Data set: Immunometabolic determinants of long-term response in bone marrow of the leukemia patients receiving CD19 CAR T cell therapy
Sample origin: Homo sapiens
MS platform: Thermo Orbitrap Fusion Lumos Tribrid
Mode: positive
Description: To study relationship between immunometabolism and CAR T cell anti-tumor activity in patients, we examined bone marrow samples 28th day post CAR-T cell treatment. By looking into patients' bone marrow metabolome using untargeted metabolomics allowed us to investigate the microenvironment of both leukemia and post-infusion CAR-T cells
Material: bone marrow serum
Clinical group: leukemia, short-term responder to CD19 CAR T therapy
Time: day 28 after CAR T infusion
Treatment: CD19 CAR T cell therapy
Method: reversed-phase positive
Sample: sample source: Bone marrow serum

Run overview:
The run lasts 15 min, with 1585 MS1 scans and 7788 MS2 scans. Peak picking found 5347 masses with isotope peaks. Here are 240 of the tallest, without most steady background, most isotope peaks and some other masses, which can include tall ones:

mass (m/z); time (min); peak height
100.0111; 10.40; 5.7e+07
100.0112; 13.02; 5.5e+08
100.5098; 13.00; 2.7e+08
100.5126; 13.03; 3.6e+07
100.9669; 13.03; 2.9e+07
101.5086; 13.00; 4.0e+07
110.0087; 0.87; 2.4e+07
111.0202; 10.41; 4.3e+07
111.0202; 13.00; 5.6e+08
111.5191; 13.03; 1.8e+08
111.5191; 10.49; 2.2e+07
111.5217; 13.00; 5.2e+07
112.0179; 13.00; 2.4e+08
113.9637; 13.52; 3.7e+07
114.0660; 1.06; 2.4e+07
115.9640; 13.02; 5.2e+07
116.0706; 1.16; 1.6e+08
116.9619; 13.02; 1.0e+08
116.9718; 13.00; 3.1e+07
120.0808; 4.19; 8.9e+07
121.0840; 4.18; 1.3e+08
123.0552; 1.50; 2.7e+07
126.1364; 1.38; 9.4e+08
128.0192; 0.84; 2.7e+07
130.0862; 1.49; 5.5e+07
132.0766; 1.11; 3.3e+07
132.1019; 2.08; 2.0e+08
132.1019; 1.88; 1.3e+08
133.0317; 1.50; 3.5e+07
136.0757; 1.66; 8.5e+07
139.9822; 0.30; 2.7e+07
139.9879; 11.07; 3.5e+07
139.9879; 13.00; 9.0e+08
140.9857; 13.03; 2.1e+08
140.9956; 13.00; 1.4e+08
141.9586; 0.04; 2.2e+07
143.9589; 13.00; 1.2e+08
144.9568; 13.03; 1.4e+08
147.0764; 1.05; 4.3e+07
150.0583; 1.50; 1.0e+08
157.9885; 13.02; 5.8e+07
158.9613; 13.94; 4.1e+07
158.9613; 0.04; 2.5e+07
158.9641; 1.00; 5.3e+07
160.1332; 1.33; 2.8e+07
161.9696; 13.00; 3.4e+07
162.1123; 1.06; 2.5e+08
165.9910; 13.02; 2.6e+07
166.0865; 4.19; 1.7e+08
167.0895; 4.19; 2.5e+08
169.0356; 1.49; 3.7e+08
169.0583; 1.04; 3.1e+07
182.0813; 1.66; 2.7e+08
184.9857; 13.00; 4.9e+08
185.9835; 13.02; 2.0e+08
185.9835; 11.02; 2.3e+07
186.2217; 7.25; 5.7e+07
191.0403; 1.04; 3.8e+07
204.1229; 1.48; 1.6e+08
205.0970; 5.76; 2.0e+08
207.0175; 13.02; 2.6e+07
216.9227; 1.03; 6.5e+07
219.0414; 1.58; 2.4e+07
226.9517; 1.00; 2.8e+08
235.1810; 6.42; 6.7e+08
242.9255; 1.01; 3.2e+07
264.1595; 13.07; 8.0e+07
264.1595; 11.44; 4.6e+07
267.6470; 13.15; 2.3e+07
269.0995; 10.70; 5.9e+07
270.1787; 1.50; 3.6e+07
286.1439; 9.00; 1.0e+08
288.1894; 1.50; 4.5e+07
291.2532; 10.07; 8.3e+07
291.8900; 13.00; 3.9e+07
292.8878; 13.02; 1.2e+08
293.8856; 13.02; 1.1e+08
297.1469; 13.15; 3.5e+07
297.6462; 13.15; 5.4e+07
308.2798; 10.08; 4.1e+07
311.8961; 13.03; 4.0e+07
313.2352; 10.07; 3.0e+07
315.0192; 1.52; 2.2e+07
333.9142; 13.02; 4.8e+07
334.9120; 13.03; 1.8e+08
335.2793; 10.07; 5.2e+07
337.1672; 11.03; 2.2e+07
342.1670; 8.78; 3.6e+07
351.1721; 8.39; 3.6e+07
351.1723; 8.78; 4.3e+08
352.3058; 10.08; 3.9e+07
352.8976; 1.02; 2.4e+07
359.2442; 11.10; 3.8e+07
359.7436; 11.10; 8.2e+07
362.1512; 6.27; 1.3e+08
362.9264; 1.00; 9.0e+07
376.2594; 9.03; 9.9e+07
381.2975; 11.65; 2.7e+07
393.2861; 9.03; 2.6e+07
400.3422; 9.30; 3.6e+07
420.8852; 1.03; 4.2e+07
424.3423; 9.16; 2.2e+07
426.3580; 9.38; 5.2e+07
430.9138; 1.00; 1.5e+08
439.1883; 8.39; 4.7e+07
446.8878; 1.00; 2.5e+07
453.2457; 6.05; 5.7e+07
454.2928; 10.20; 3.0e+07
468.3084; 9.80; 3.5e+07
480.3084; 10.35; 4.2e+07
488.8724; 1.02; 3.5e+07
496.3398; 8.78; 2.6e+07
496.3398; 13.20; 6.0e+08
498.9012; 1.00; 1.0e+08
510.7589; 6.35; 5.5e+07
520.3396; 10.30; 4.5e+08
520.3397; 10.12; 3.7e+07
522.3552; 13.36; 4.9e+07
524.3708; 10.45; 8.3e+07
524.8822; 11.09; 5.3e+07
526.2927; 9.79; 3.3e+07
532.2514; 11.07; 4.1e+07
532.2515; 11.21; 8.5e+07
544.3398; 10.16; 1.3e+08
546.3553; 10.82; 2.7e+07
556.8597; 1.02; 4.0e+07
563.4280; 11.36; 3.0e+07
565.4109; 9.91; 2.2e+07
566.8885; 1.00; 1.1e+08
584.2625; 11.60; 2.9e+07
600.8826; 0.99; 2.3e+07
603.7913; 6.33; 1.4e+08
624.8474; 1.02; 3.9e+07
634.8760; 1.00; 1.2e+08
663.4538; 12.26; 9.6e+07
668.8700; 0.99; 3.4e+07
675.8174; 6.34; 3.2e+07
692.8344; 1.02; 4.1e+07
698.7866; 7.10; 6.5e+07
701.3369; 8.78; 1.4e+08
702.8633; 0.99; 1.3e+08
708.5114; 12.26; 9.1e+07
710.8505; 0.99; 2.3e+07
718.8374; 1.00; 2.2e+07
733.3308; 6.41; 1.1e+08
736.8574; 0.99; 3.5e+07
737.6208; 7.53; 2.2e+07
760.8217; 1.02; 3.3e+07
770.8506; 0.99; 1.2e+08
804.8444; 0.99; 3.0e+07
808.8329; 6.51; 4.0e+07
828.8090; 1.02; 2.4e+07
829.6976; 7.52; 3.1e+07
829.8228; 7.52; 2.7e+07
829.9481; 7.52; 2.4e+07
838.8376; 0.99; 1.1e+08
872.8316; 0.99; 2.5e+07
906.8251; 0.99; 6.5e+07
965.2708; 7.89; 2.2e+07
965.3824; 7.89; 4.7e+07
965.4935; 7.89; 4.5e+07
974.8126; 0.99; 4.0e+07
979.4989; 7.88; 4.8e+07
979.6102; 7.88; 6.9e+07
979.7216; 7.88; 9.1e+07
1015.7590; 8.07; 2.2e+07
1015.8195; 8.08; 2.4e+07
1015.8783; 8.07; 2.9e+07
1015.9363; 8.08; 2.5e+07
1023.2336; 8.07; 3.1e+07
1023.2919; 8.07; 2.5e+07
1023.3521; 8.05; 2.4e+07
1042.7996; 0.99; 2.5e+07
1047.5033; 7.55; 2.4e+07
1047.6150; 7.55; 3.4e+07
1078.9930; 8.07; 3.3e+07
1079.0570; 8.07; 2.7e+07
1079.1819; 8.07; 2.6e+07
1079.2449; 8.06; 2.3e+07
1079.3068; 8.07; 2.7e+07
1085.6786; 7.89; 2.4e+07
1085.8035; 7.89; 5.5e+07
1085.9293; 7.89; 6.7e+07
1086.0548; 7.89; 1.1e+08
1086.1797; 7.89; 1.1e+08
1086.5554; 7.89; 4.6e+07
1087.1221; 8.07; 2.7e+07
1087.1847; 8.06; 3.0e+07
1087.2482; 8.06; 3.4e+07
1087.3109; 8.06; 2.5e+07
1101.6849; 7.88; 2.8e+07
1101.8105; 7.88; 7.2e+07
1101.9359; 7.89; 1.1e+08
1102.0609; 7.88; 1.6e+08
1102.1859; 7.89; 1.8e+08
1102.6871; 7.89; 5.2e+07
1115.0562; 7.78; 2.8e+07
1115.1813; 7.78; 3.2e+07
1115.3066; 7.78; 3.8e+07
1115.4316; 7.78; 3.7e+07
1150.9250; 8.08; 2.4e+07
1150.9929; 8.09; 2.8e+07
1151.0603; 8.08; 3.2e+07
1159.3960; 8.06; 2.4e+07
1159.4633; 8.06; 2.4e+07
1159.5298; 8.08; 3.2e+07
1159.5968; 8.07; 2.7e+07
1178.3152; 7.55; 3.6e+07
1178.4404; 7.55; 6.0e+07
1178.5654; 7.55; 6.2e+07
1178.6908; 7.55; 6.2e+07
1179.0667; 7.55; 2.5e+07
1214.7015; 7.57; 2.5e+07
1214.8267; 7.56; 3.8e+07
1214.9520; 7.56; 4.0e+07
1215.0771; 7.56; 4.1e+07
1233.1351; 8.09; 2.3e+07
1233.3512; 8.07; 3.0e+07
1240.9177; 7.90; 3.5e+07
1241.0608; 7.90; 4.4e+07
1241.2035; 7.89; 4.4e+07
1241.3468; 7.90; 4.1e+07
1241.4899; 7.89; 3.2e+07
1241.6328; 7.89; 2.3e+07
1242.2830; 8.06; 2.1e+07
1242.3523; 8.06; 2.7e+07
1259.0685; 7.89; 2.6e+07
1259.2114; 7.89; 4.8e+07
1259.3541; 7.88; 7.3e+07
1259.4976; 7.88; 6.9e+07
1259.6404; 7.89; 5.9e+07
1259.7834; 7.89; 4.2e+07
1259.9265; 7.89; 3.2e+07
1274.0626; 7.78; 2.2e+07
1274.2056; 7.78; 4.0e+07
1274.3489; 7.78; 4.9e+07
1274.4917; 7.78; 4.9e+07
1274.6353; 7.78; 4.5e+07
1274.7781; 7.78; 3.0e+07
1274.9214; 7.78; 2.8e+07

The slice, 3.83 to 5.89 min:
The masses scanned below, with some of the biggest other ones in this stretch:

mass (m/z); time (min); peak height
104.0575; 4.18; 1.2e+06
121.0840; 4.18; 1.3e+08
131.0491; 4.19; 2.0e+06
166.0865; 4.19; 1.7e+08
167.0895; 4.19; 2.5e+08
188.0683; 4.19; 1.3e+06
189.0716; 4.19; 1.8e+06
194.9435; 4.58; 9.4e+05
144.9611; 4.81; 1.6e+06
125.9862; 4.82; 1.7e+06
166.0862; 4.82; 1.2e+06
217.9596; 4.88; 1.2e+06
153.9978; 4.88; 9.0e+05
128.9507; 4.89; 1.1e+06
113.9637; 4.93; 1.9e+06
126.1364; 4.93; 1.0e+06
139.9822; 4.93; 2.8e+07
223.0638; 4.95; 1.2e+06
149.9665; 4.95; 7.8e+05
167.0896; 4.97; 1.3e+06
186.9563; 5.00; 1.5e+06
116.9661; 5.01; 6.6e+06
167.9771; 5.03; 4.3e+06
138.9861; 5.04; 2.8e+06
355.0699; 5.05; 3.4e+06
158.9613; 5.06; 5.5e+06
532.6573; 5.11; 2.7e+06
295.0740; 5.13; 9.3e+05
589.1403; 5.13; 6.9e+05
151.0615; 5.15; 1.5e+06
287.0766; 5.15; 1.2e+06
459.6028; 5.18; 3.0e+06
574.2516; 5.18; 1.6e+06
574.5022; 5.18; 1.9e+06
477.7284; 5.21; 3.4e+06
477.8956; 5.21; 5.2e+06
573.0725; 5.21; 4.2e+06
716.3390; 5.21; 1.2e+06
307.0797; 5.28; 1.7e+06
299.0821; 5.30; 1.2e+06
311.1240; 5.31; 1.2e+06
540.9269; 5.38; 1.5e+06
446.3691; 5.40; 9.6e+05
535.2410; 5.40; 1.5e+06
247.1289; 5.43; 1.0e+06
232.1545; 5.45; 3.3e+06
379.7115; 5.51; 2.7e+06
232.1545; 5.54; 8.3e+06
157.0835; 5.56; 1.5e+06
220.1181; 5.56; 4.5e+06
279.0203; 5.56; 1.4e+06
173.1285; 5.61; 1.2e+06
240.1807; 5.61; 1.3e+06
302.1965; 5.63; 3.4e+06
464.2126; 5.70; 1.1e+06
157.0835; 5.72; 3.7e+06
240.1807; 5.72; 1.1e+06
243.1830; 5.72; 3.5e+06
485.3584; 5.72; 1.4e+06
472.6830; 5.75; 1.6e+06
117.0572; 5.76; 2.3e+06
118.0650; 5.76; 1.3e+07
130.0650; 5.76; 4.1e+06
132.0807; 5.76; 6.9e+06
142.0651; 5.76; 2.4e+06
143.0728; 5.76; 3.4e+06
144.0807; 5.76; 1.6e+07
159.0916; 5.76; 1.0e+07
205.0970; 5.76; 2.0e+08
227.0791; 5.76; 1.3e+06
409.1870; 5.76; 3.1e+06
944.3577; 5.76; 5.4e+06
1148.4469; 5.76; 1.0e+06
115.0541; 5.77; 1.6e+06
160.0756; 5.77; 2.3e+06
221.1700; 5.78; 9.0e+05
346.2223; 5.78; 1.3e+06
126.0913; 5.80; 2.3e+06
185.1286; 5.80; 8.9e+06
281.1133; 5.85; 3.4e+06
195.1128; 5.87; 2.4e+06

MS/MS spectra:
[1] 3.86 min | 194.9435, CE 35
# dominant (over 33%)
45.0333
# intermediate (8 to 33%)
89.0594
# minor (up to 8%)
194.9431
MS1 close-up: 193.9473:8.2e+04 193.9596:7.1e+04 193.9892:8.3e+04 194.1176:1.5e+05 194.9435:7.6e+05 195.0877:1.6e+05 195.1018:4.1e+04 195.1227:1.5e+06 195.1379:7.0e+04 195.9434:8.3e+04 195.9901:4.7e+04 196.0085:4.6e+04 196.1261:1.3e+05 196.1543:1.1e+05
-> Candidate ion formulas, none certain: C6H5Cl2OS+ 0.10. The spectrum may be mixed.

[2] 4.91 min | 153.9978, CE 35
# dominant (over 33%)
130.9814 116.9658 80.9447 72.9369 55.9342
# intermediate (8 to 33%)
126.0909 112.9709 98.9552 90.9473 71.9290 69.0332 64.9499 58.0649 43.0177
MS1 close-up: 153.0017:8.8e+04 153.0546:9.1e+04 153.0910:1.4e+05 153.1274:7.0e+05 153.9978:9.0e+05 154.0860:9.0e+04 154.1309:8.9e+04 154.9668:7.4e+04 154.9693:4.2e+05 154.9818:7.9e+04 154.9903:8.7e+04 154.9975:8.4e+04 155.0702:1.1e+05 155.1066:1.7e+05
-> Reads as inorganic or metal-containing ion. Confidence 0.80.

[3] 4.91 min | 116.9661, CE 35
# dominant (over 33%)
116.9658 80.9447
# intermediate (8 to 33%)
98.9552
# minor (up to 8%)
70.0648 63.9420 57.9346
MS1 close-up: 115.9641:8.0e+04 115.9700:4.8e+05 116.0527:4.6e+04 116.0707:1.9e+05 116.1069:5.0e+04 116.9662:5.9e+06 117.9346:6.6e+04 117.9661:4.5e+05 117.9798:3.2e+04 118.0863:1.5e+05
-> Reads as inorganic or metal-containing ion. Confidence 0.80.

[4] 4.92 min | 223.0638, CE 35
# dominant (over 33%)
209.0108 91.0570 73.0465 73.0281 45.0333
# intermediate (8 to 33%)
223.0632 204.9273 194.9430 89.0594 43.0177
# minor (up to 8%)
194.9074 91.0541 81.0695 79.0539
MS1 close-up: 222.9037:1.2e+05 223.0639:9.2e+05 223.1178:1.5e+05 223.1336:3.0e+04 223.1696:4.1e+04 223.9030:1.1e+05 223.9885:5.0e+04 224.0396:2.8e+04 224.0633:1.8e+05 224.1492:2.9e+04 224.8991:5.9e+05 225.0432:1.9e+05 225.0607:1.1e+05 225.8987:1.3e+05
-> Small ions: 91.0541 C7H7+, 89.0594 C4H9O2+, 81.0695 C6H9+, 79.0539 C6H7+, 73.0281 C3H5O2+, 45.0333 C2H5O+, 43.0177 C2H3O+.

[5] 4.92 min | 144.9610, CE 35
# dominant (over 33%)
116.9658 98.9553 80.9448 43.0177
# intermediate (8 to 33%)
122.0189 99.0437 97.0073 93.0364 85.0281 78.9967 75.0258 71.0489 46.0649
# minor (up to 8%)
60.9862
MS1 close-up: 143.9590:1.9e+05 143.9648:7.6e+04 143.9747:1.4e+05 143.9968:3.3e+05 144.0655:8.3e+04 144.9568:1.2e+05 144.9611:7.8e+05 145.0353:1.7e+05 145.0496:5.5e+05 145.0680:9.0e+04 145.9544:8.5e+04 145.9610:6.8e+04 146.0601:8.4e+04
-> Neutral losses: CO to 116.9658, CH2O2 to 98.9553, CH2O2 + H2O to 80.9448. The spectrum may be mixed.

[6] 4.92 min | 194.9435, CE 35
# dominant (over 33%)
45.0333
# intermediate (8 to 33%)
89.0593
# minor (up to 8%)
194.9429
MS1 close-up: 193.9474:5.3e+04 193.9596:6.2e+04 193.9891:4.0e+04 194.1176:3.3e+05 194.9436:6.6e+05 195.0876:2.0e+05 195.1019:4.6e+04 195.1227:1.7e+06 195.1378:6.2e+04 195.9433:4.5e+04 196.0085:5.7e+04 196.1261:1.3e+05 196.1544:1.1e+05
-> No annotation. The spectrum may be mixed.

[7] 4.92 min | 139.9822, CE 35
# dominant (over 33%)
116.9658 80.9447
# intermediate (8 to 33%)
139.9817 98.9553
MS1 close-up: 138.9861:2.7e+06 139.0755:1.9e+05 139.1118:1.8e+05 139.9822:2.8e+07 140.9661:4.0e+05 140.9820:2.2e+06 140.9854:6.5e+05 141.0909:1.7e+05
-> Reads as inorganic or metal-containing ion. Confidence 0.80.

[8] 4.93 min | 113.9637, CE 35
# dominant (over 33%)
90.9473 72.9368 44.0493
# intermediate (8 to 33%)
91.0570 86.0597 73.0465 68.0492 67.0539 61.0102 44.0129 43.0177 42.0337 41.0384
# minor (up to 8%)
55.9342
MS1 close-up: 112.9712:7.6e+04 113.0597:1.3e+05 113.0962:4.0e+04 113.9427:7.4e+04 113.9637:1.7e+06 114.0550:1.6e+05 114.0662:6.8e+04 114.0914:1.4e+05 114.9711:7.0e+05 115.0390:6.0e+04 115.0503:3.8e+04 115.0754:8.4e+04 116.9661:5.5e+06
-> Not annotated.

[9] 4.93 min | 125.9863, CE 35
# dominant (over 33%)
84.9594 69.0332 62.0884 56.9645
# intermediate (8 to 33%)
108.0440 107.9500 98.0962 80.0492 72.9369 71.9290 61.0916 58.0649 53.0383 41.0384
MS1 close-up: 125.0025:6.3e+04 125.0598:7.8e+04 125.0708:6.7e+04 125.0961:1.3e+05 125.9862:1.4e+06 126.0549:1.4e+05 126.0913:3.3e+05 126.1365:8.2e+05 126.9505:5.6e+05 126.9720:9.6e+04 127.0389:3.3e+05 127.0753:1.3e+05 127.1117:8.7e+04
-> Likely calcium adduct ion: CaC3H4NO2+. Confidence 0.60. The spectrum may be mixed.

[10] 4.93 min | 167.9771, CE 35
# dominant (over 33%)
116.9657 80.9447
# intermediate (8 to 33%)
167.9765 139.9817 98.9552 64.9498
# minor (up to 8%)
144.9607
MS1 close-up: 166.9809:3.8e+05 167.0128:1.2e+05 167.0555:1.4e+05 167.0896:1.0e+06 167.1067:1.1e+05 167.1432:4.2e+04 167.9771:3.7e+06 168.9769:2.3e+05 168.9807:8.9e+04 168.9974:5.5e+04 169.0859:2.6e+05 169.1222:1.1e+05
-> Reads as inorganic or metal-containing ion. Confidence 0.80.

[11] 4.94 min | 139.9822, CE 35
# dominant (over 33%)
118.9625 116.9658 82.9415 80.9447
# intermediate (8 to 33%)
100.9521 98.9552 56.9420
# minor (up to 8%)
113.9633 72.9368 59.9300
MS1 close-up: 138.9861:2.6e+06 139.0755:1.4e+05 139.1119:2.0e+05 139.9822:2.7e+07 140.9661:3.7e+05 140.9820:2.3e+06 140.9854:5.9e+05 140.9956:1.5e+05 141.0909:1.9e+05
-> Reads as inorganic or metal-containing ion. Confidence 0.80.

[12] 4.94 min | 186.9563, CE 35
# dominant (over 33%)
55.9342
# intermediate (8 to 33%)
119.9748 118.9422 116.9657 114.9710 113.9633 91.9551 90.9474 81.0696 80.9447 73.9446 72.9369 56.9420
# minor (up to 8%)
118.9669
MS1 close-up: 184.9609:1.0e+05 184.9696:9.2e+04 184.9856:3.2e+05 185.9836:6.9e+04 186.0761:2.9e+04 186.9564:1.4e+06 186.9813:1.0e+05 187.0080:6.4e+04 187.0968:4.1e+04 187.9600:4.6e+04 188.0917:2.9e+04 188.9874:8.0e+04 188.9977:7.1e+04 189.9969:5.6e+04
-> Reads as inorganic or metal-containing ion. Confidence 0.80.

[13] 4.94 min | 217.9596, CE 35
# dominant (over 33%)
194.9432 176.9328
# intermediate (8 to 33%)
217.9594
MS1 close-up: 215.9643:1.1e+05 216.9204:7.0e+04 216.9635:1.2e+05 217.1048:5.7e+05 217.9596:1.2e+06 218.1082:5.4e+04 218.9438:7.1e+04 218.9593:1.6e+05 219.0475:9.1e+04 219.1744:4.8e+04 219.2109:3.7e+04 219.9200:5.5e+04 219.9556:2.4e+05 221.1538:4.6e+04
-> Likely salt cluster ion: C4H7NO3NaK2+. Confidence 0.97.

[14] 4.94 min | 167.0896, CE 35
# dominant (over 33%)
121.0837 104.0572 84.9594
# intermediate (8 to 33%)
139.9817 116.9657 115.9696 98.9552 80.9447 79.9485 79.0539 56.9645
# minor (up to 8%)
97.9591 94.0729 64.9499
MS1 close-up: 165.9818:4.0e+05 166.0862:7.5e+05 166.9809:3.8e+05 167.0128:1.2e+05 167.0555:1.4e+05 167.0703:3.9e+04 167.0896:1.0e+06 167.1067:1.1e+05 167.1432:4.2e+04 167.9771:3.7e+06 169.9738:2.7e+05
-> Composition C9H12NO2+; not identified further. What was isolated is the M+1 isotope of that ion.

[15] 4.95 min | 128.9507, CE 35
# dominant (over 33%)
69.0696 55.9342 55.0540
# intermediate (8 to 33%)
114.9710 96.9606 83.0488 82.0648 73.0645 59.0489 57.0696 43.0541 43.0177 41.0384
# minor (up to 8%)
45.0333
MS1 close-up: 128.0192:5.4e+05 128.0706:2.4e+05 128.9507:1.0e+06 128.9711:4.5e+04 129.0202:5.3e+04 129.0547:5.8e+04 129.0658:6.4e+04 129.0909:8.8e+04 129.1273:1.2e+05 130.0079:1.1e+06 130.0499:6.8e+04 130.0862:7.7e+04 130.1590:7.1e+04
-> Tentative composition C2H3Cl2O2+. The call may need more than this one scan. Some main peaks are unassigned, so the spectrum may be mixed.

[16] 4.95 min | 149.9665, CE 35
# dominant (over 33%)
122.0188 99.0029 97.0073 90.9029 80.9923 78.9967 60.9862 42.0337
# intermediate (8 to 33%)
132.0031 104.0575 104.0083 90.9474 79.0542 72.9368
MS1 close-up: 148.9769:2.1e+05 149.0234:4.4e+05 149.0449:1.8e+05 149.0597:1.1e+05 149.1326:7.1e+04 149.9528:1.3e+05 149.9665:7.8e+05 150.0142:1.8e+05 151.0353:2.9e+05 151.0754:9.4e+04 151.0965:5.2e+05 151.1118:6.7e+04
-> Unknown.

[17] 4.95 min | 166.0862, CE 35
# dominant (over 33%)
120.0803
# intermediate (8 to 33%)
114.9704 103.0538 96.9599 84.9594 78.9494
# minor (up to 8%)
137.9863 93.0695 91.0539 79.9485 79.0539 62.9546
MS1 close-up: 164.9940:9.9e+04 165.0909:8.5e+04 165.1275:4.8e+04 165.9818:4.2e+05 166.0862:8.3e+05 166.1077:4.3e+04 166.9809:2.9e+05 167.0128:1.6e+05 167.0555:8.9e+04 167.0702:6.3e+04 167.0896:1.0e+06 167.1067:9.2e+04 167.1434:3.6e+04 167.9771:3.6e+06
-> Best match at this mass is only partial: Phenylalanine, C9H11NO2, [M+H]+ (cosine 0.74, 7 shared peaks). Neutral losses: CH2O2 to 120.0803. Small ions: 120.0803 C8H10N+, 103.0538 C8H7+, 93.0695 C7H9+, 79.0539 C6H7+.

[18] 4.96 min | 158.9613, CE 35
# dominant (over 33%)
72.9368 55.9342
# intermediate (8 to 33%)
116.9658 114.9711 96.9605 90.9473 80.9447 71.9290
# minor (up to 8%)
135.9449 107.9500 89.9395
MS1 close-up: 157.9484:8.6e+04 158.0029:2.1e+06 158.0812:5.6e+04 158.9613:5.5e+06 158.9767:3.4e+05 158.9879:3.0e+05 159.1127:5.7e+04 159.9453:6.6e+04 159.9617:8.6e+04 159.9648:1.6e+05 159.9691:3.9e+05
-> Reads as salt cluster ion. Confidence 0.80.

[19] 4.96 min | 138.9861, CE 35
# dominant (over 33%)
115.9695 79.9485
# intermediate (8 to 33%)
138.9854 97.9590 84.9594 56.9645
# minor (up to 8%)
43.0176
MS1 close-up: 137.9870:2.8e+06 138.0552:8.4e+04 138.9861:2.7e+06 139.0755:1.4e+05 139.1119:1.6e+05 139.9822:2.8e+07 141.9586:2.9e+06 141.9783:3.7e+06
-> Reads as inorganic or metal-containing ion. Confidence 0.80.

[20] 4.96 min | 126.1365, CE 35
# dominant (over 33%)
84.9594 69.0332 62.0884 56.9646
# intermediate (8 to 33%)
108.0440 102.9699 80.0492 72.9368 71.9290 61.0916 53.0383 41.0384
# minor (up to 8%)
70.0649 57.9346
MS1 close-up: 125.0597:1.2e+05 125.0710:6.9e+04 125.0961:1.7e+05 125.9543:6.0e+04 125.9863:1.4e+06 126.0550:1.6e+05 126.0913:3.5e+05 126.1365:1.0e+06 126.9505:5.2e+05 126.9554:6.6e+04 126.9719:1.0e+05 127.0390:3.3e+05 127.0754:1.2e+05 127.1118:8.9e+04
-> No confident match or formula. The spectrum may be mixed.

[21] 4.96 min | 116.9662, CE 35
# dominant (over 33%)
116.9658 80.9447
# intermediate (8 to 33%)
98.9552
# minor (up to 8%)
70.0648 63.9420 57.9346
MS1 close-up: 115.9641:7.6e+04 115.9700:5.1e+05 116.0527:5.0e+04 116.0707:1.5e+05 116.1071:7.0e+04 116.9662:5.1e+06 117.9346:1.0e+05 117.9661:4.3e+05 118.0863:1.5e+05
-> Reads as inorganic or metal-containing ion. Confidence 0.80.

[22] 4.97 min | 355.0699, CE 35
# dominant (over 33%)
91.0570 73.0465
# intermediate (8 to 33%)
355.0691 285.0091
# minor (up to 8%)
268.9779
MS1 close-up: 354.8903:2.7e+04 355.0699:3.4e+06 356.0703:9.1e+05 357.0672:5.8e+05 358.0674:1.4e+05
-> Reads as siloxane background ion. Confidence 0.95.

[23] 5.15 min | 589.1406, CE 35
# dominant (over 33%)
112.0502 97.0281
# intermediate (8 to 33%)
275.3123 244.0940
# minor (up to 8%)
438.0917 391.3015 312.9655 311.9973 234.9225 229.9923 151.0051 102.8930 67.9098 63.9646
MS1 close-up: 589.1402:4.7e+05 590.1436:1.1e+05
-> Likely formula C19H25N8O12P ([M+H]+, ion C19H26N8O12P+). Confidence 0.73.
Ranked candidates for C19H25N8O12P [M+H]+:
0.29 Nc1ccn(C2OC(COP(=O)(O)OC3C(CO)OC(n4cnc5c(=O)[nH]c(N)nc54)C3O)C(O)C2O)c(=O)n1
0.09 Nc1ccn(C2OC(COP(=O)(O)OCC3OC(n4cnc5c(=O)[nH]c(N)nc54)C(O)C3O)C(O)C2O)c(=O)n1
0.06 N=C1N=C2C(N=CN2C2OC(CO)C(C(OP(=O)(O)O)C3OC(n4ccc(N)nc4=O)C(O)C3O)C2O)C(=O)N1
0.06 Nc1ccn(C2OC(COP(=O)(O)OC3C(O)C(CO)OC3n3cnc4c(=O)[nH]c(N)nc43)C(O)C2O)c(=O)n1
0.06 N=c1ccn(C2OC(CO)C(O)C2OP(=O)(O)OCC2OC(n3cnc4c(O)nc(=N)[nH]c43)C(O)C2O)c(O)n1
0.44 other
Fragment ions:
97.0281 C5H5O2+
112.0502 C4H6N3O+
438.0917 C15H17N7O7P+

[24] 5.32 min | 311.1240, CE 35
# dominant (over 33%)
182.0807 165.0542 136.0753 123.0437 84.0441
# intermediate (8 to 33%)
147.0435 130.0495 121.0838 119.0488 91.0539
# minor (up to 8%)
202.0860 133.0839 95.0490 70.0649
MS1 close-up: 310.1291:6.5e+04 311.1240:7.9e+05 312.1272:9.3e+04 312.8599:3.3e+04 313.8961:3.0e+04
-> [M+H]+ of Glutamyltyrosine (C14H18N2O6); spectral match. N(C(=O)CCC(N)C(=O)O)C(Cc1ccc(O)cc1)C(=O)O No standard was run, so an isomer is possible. Belongs to Organic acids and derivatives > Carboxylic acids and derivatives.
Fragment ions:
84.0441 C4H6NO+
91.0539 C7H7+ benzyl/tropylium
95.0490 C6H7O+ (piece *c1ccc(O)cc1)
119.0488 C8H7O+
123.0437 C7H7O2+
130.0495 C5H8NO3+ (piece *C(=O)CCC(N)C(=O)O)
136.0753 C8H10NO+ tyrosine immonium
147.0435 C9H7O2+
165.0542 C9H9O3+ (piece *C(Cc1ccc(O)cc1)C(=O)O)
182.0807 C9H12NO3+ (piece *NC(Cc1ccc(O)cc1)C(=O)O)
202.0860 C12H12NO2+

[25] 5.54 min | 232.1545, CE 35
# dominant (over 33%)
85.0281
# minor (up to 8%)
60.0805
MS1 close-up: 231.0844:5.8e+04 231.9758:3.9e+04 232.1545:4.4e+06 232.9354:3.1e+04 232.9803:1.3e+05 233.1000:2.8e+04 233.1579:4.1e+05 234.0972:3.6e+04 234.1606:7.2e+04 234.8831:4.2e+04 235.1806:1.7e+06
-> Composition C11H22NO4+; not identified further. Confidence 1.00. Class: Fatty Acyls.
Fragment ions:
60.0805 C3H10N+
85.0281 C4H5O2+

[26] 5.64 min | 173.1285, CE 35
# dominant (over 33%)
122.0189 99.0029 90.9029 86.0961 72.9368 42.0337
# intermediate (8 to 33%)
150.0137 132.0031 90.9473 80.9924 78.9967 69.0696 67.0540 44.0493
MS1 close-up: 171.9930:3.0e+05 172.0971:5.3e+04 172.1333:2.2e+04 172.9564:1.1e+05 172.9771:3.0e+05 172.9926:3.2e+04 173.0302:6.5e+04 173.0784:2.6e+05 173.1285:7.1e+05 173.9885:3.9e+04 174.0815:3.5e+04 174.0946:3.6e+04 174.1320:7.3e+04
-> Likely formula C8H16N2O2 ([M+H]+, ion C8H17N2O2+). Some main peaks are unassigned, so the spectrum may be mixed. The spectrum may be mixed.

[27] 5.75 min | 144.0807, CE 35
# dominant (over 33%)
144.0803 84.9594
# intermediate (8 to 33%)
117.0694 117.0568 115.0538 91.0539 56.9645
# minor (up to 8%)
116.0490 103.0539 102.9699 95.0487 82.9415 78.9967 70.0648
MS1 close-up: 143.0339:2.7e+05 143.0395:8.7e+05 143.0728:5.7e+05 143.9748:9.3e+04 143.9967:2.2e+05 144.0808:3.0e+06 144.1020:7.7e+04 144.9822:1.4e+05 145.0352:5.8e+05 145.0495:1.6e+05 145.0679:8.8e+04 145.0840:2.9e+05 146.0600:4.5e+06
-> Composition C10H10N+; not identified further. Possibly formed in the source. Confidence 0.98.
Fragment ions:
91.0539 C7H7+
103.0539 C8H7+
115.0538 C9H7+
116.0490 C8H6N+
117.0568 C8H7N+•
117.0694 C9H9+
144.0803 precursor

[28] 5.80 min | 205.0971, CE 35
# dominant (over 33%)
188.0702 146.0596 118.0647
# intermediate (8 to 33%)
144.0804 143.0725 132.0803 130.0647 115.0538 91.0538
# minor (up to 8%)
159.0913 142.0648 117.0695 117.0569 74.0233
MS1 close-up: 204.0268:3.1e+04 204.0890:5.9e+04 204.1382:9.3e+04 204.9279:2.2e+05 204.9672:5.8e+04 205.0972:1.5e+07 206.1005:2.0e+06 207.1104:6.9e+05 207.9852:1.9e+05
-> [M+H]+ of Tryptophan (C11H12N2O2); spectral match. NC(Cc1c[nH]c2ccccc12)C(=O)O.
Fragment ions:
74.0233 C2H4NO2+
91.0538 C7H7+
115.0538 C9H7+
117.0695 C9H9+
118.0647 C8H8N+ (piece *c1c[nH]c2ccccc12)
130.0647 C9H8N+ indolylmethyl (quinolinium)
132.0803 C9H10N+ (piece *Cc1c[nH]c2ccccc12)
142.0648 C10H8N+
144.0804 C10H10N+
146.0596 C9H8NO+
159.0913 C10H11N2+ tryptophan immonium
188.0702 C11H10NO2+

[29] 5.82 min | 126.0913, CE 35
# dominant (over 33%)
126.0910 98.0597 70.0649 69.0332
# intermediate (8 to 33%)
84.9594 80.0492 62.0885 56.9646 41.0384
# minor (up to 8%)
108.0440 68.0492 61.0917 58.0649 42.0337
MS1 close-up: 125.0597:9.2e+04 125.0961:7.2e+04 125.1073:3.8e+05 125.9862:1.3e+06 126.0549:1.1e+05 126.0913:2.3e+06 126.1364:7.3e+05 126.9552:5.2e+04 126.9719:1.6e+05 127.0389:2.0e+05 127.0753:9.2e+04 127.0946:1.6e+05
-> Composition C7H12NO+; not identified further. Possibly formed in the source. Confidence 0.98.
Fragment ions:
41.0384 C3H5+
42.0337 C2H4N+
58.0649 C3H8N+
68.0492 C4H6N+
69.0332 C4H5O+
70.0649 C4H8N+
80.0492 C5H6N+
98.0597 C5H8NO+
126.0910 precursor

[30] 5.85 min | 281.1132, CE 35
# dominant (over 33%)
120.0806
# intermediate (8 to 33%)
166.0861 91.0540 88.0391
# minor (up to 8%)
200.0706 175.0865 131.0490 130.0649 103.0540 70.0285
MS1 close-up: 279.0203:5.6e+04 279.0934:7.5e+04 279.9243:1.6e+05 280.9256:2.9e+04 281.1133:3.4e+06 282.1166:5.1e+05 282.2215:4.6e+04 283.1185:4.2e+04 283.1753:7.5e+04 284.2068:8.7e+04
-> Neutral formula C13H16N2O5 ([M+H]+); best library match Asp-Phe, SMILES C(C(=O)O)C(N)C(O)=NC(Cc1ccccc1)C(=O)O. Stereochemistry is not determined.
Fragment ions:
70.0285 C3H4NO+
88.0391 C3H6NO2+
91.0540 C7H7+ benzyl/tropylium
103.0540 C8H7+
120.0806 C8H10N+ phenylalanine immonium
130.0649 C9H8N+
131.0490 C9H7O+
166.0861 C9H12NO2+
175.0865 C10H11N2O+
200.0706 C12H10NO2+

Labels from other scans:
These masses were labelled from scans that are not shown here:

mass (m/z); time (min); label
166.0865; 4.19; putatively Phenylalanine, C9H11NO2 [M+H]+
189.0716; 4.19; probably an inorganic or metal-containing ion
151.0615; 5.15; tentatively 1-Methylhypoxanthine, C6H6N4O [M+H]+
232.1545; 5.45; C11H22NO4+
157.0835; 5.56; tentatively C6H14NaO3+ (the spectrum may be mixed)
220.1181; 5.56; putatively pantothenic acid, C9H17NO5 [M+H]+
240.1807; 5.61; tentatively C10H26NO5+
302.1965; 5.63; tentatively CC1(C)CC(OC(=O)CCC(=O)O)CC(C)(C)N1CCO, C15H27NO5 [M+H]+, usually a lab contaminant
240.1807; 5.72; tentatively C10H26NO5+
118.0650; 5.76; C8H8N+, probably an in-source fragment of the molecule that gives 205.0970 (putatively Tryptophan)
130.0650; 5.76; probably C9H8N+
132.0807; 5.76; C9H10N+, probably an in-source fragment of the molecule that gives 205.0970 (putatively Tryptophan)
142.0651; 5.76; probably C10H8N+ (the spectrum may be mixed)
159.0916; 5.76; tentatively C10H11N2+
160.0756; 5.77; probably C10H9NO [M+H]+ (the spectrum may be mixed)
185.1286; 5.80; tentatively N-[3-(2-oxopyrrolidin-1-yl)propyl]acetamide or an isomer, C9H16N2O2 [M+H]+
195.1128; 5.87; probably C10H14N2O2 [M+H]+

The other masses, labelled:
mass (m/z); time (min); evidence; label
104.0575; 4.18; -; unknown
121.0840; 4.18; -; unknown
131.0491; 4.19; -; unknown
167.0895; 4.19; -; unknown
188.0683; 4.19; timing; probably [M+Na]+ of the molecule that gives 166.0865 (putatively Phenylalanine)
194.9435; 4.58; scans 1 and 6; unknown
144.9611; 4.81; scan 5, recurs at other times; unknown (perhaps background, or a peak's tail)
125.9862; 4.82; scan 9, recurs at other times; probably a calcium adduct ion (perhaps background, or a peak's tail)
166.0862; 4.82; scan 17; unknown
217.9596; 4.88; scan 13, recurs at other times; probably a salt cluster ion (perhaps background, or a peak's tail)
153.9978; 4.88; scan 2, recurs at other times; probably an inorganic or metal-containing ion (perhaps background, or a peak's tail)
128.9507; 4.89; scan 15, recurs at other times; tentatively C2H3Cl2O2+ (the spectrum may be mixed) (perhaps background, or a peak's tail)
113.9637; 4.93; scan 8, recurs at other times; unknown (perhaps background, or a peak's tail)
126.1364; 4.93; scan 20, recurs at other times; unknown (perhaps background, or a peak's tail)
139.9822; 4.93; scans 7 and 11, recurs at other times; probably an inorganic or metal-containing ion (perhaps background, or a peak's tail)
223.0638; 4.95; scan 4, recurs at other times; unknown (perhaps background, or a peak's tail)
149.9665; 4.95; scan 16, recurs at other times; unknown (perhaps background, or a peak's tail)
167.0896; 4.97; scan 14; perhaps an isotope peak of C9H12NO2+
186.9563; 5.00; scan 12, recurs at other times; probably an inorganic or metal-containing ion (perhaps background, or a peak's tail)
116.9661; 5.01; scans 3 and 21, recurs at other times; probably an inorganic or metal-containing ion (perhaps background, or a peak's tail)
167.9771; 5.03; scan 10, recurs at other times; probably an inorganic or metal-containing ion (perhaps background, or a peak's tail)
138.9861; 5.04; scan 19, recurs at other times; probably an inorganic or metal-containing ion (perhaps background, or a peak's tail)
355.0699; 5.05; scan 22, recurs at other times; probably a siloxane background ion (perhaps background, or a peak's tail)
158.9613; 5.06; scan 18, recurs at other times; probably a salt cluster ion (perhaps background, or a peak's tail)
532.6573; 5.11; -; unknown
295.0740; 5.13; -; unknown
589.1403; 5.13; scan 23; probably C19H25N8O12P [M+H]+
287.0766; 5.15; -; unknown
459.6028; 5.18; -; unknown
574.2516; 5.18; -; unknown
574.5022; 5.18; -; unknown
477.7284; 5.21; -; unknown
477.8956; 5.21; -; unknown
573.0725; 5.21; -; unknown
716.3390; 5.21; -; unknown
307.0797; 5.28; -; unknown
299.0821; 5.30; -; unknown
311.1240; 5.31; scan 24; putatively Glutamyltyrosine, C14H18N2O6 [M+H]+
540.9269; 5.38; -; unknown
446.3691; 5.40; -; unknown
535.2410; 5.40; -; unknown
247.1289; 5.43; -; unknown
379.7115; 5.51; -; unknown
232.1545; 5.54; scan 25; C11H22NO4+
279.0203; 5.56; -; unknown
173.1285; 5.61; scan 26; probably C8H16N2O2 [M+H]+ (the spectrum may be mixed)
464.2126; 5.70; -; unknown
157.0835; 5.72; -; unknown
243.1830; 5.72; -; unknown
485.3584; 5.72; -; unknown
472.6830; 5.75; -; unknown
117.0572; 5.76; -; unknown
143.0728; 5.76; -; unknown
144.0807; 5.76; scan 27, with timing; C10H10N+, probably an in-source fragment of the molecule that gives 205.0970 (putatively Tryptophan)
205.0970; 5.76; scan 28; putatively Tryptophan, C11H12N2O2 [M+H]+
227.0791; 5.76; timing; probably [M+Na]+ of the molecule that gives 205.0970 (putatively Tryptophan)
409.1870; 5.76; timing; probably [2M+H]+ of the molecule that gives 205.0970 (putatively Tryptophan)
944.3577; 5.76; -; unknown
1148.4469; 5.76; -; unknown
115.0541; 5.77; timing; probably an in-source fragment of the molecule that gives 205.0970 (putatively Tryptophan)
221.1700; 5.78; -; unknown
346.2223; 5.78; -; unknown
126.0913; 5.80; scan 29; C7H12NO+
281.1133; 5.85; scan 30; putatively Asp-Phe, C13H16N2O5 [M+H]+

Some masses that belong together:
- At 4.19 min, 2 masses probably come from one molecule, putatively Phenylalanine (C9H11NO2): 166.0865 [M+H]+ and 188.0683 [M+Na]+.
- At 5.76 min, 7 masses probably come from one molecule, putatively Tryptophan (C11H12N2O2): 205.0970 [M+H]+, 227.0791 [M+Na]+, 409.1870 [2M+H]+, 115.0541 fragment, 118.0650 fragment, 132.0807 fragment and 144.0807 fragment.